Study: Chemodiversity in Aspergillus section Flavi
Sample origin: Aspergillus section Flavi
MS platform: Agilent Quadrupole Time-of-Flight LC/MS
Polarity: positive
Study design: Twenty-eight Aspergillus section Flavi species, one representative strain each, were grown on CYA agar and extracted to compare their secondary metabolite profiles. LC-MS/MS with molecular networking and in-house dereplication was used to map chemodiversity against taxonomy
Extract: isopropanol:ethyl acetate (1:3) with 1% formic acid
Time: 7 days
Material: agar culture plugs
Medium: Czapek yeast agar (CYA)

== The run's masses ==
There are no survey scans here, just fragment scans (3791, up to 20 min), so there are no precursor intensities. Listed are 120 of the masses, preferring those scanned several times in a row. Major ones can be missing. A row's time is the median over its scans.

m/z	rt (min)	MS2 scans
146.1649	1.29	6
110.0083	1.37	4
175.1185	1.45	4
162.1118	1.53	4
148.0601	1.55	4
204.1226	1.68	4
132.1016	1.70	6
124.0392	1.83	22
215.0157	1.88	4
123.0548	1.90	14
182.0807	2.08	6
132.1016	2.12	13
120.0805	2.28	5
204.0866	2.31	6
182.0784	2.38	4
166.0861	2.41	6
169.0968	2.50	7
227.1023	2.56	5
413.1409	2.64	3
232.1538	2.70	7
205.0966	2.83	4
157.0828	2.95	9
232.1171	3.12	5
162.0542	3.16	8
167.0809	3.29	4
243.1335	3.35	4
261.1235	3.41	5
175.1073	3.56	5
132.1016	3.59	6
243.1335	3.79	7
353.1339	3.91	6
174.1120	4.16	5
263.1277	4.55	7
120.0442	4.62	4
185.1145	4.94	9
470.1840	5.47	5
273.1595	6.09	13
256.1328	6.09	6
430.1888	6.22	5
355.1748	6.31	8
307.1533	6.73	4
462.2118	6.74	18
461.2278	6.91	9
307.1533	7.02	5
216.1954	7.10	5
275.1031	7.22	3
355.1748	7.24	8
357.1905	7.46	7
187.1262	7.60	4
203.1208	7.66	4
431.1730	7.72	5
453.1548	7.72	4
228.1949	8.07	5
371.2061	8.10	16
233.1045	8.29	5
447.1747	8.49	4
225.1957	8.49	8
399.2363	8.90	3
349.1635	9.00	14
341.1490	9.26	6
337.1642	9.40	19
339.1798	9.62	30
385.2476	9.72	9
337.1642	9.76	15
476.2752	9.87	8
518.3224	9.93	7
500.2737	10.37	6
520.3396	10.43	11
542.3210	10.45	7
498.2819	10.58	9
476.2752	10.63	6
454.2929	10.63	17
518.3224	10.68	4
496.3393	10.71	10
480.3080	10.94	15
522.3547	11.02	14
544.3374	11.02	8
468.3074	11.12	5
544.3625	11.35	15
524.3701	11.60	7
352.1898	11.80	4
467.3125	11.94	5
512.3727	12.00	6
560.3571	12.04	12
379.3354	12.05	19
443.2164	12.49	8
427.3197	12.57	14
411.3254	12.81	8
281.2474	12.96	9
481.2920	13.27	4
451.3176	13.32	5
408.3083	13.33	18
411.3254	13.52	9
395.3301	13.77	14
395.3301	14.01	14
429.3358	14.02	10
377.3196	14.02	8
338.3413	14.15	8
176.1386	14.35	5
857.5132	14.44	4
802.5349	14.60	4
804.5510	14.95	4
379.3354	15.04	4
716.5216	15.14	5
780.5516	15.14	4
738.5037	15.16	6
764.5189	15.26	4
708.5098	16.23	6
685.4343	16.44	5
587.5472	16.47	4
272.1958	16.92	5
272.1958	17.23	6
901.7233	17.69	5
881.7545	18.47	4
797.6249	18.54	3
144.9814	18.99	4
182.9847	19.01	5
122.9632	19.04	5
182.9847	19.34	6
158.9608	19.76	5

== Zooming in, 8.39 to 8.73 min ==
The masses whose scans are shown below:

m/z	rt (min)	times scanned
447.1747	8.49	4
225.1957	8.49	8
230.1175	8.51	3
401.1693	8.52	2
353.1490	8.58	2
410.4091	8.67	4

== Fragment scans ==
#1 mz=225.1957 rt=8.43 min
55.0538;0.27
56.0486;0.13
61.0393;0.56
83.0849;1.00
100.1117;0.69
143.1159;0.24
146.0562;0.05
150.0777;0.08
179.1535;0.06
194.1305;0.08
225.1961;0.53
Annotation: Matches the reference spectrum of Dicyclohexylurea. Formula C13H24N2O, ion [M+H]+, structure O=C(NC1CCCCC1)NC1CCCCC1.
Annotated peaks:
- 55.0538 C4H7+
- 83.0849 C6H11+
- 100.1117 C6H14N+
- 225.1961 C13H25N2O+ precursor

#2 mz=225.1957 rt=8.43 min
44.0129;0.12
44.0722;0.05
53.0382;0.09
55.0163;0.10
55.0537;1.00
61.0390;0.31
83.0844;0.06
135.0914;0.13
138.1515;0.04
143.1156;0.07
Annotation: [M+H]+ of C13H24N2O, probably Dicyclohexylurea, O=C(NC1CCCCC1)NC1CCCCC1. A better scan would help confirm this.
Annotated peaks:
- 44.0129 CH2NO+
- 53.0382 C4H5+
- 55.0537 C4H7+
- 83.0844 C6H11+
Chance of each structure for C13H24N2O [M+H]+:
- Dicyclohexylurea, O=C(NC1CCCCC1)NC1CCCCC1 0.78
- none of these 0.22

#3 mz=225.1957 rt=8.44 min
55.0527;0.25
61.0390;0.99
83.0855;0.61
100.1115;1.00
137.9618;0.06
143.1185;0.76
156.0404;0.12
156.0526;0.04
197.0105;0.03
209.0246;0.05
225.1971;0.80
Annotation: Putatively Dicyclohexylurea (C13H24N2O, [M+H]+): O=C(NC1CCCCC1)NC1CCCCC1 A positional isomer or stereoisomer could give the same spectrum.
Annotated peaks:
- 83.0855 C6H11+
- 100.1115 C6H14N+
- 225.1971 C13H25N2O+ precursor

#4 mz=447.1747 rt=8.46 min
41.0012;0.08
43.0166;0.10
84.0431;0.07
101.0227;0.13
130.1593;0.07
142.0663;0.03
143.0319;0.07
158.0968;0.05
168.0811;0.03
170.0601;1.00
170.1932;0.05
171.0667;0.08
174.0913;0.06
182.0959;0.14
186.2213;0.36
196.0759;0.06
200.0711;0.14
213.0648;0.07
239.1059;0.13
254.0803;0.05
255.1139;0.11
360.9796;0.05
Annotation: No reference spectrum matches. Formula: undetermined. Small ions: 130.1593 C8H20N+, 101.0227 C4H5O3+.

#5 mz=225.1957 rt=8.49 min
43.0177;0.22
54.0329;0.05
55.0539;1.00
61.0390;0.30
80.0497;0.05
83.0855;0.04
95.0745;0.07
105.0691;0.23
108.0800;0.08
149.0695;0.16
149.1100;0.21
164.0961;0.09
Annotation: [M+H]+ of C13H24N2O; a weak lead is Dicyclohexylurea, O=C(NC1CCCCC1)NC1CCCCC1 or something close to it.
Annotated peaks:
- 43.0177 C2H3O+
- 54.0329 C3H4N+
- 55.0539 C4H7+
- 80.0497 C5H6N+
- 105.0691 C8H9+
- 108.0800 C7H10N+
Chance of each structure for C13H24N2O [M+H]+:
- Dicyclohexylurea, O=C(NC1CCCCC1)NC1CCCCC1 0.33
- none of these 0.67

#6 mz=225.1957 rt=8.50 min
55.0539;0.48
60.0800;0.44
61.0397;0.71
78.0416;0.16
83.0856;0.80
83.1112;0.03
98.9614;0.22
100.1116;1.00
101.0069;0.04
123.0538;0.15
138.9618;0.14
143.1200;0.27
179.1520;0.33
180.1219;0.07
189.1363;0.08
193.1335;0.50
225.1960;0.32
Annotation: Tentatively Dicyclohexylurea, O=C(NC1CCCCC1)NC1CCCCC1 (C13H24N2O, [M+H]+).
Annotated peaks:
- 55.0539 C4H7+
- 60.0800 C3H10N+
- 83.0856 C6H11+
- 100.1116 C6H14N+
- 225.1960 C13H25N2O+ precursor
Chance of each structure for C13H24N2O [M+H]+:
- Dicyclohexylurea, O=C(NC1CCCCC1)NC1CCCCC1 0.67
- 1-cyclohexyl-3-(cyclopentylmethyl)urea, O=C(NCC1CCCC1)NC1CCCCC1 0.04
- none of these 0.29

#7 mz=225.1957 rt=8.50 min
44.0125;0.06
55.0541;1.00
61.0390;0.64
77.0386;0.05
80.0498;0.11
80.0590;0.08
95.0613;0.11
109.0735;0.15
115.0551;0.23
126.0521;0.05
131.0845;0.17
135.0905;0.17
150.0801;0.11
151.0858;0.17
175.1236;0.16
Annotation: [M+H]+ of C13H24N2O; a weak lead is Dicyclohexylurea, O=C(NC1CCCCC1)NC1CCCCC1 or something close to it.
Annotated peaks:
- 44.0125 CH2NO+
- 55.0541 C4H7+
- 77.0386 C6H5+
- 80.0498 C5H6N+
Chance of each structure for C13H24N2O [M+H]+:
- Dicyclohexylurea, O=C(NC1CCCCC1)NC1CCCCC1 0.42
- none of these 0.58

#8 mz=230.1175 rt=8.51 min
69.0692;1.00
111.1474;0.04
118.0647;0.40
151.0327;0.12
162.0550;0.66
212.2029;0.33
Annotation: Likely formula C14H15NO2 ([M+H]+, ion C14H16NO2+). Likely class: Indoles and derivatives.
Annotated peaks:
- 69.0692 C5H9+
- 118.0647 C8H8N+
- 162.0550 C9H8NO2+ loss of C5H8
Chance of each structure for C14H15NO2 [M+H]+:
- 1-(3-methylbut-2-enyl)indole-3-carboxylic acid, CC(C)=CCn1cc(C(=O)O)c2ccccc21 0.48
- none of these 0.52

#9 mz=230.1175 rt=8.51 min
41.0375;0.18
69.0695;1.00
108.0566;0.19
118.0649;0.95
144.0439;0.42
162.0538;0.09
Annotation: Likely formula C14H15NO2 ([M+H]+, ion C14H16NO2+). Likely class: Indoles and derivatives.
Annotated peaks:
- 41.0375 C3H5+
- 69.0695 C5H9+
- 108.0566 C7H8O+•
- 118.0649 C8H8N+
- 144.0439 C9H6NO+ loss of C5H10O
- 162.0538 C9H8NO2+ loss of C5H8
Chance of each structure for C14H15NO2 [M+H]+:
- 1-(3-methylbut-2-enyl)indole-3-carboxylic acid, CC(C)=CCn1cc(C(=O)O)c2ccccc21 0.48
- none of these 0.52

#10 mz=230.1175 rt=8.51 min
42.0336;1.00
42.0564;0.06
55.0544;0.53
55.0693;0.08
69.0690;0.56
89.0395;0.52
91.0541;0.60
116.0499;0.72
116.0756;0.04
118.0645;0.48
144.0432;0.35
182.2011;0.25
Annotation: Likely formula C14H15NO2 ([M+H]+, ion C14H16NO2+).
Annotated peaks:
- 42.0336 C2H4N+
- 55.0544 C4H7+
- 69.0690 C5H9+
- 91.0541 C7H7+
- 116.0499 C8H6N+
- 118.0645 C8H8N+
- 144.0432 C9H6NO+ loss of C5H10O
Chance of each structure for C14H15NO2 [M+H]+:
- 3-methylbut-2-enyl 1H-indole-3-carboxylate, CC(C)=CCOC(=O)c1c[nH]c2ccccc12 0.26
- cyclopentyl 1H-indole-3-carboxylate, O=C(OC1CCCC1)c1c[nH]c2ccccc12 0.03
- none of these 0.71

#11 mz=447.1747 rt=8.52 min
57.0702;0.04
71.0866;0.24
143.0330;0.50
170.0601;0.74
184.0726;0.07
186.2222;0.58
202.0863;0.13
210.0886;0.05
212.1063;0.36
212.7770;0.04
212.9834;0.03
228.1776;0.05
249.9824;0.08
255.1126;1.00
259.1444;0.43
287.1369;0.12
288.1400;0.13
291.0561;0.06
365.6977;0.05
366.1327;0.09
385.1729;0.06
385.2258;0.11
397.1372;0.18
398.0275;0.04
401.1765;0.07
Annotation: Tentative composition C22H27N2O8+.
Annotated peaks:
- 57.0702 C4H9+
- 143.0330 C6H7O4+
- 170.0601 C11H8NO+
- 202.0863 C12H12NO2+
- 212.1063 C14H14NO+
- 255.1126 C15H15N2O2+
- 259.1444 C15H19N2O2+
- 366.1327 C21H20NO5+
- 397.1372 C21H21N2O6+

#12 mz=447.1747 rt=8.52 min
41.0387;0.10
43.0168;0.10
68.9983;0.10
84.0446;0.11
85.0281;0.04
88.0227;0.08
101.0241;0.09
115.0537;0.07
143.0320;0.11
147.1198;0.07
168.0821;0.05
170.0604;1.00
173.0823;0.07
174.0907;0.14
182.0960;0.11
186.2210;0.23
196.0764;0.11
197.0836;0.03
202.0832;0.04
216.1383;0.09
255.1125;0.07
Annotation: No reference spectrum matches. Formula: undetermined. Small ions: 115.0537 C9H7+, 84.0446 C4H6NO+, 41.0387 C3H5+.

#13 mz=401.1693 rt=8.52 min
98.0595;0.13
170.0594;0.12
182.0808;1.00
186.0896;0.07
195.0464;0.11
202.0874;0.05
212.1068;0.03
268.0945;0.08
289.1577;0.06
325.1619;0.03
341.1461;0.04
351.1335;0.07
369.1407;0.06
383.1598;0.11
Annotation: Ion formula C21H25N2O6+; adduct and structure open.
Annotated peaks:
- 98.0595 C5H8NO+
- 170.0594 C11H8NO+
- 182.0808 C9H12NO3+
- 351.1335 C20H19N2O4+
- 383.1598 C21H23N2O5+ loss of H2O

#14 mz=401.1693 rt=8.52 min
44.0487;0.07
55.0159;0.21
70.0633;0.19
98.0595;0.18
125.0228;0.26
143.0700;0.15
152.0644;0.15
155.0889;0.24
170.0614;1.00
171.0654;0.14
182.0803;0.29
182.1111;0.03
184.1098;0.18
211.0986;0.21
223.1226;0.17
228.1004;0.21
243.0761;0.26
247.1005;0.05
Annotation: Ion formula C21H25N2O6+; adduct and structure open. A better scan would help confirm this.

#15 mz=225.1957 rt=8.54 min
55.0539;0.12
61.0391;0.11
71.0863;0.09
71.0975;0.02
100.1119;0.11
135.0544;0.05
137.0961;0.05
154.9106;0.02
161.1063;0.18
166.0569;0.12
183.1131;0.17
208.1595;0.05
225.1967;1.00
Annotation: Tentative composition C13H25N2O+.

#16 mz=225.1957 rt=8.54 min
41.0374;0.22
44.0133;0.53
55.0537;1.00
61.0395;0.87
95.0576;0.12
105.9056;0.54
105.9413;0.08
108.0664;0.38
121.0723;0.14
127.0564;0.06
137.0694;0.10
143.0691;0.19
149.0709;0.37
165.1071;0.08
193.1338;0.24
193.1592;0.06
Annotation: Tentatively Dicyclohexylurea, O=C(NC1CCCCC1)NC1CCCCC1 (C13H24N2O, [M+H]+). Likely class: Organic carbonic acids and derivatives.
Annotated peaks:
- 44.0133 CH2NO+
- 55.0537 C4H7+
Chance of each structure for C13H24N2O [M+H]+:
- Dicyclohexylurea, O=C(NC1CCCCC1)NC1CCCCC1 0.67
- none of these 0.33

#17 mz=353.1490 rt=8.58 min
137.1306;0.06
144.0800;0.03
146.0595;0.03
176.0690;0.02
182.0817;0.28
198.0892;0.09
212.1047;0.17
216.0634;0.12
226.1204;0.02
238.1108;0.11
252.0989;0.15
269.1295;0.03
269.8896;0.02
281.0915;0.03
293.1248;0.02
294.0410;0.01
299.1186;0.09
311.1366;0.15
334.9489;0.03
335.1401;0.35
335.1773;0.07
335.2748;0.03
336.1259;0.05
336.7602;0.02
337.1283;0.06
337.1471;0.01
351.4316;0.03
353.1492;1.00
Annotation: Likely formula C20H20N2O4 ([M+H]+, ion C20H21N2O4+).

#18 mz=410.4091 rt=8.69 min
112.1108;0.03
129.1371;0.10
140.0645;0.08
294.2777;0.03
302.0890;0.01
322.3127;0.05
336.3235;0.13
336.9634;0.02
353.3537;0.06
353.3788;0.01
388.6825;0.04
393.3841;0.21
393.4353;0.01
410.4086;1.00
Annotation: Likely the lipid FA 18:1 amide of spermidine (C25H51N3O, [M+H]+).

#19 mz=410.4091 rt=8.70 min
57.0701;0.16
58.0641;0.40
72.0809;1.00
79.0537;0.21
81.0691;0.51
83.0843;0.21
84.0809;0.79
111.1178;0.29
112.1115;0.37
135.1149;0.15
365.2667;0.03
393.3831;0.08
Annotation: Likely formula C25H51N3O ([M+H]+, ion C25H52N3O+).
Annotated peaks:
- 57.0701 C4H9+
- 58.0641 C3H8N+
- 72.0809 C4H10N+
- 79.0537 C6H7+
- 81.0691 C6H9+
- 84.0809 C5H10N+
- 112.1115 C7H14N+
- 393.3831 C25H49N2O+ loss of NH3

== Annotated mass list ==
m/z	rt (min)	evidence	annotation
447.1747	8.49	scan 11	tentatively C22H27N2O8+
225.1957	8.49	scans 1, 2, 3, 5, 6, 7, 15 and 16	putatively Dicyclohexylurea, C13H24N2O [M+H]+, usually a lab contaminant
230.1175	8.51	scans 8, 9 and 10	probably C14H15NO2 [M+H]+
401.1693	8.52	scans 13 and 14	C21H25N2O6+
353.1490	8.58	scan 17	probably C20H20N2O4 [M+H]+
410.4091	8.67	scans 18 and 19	likely FA 18:1 amide of spermidine, C25H51N3O [M+H]+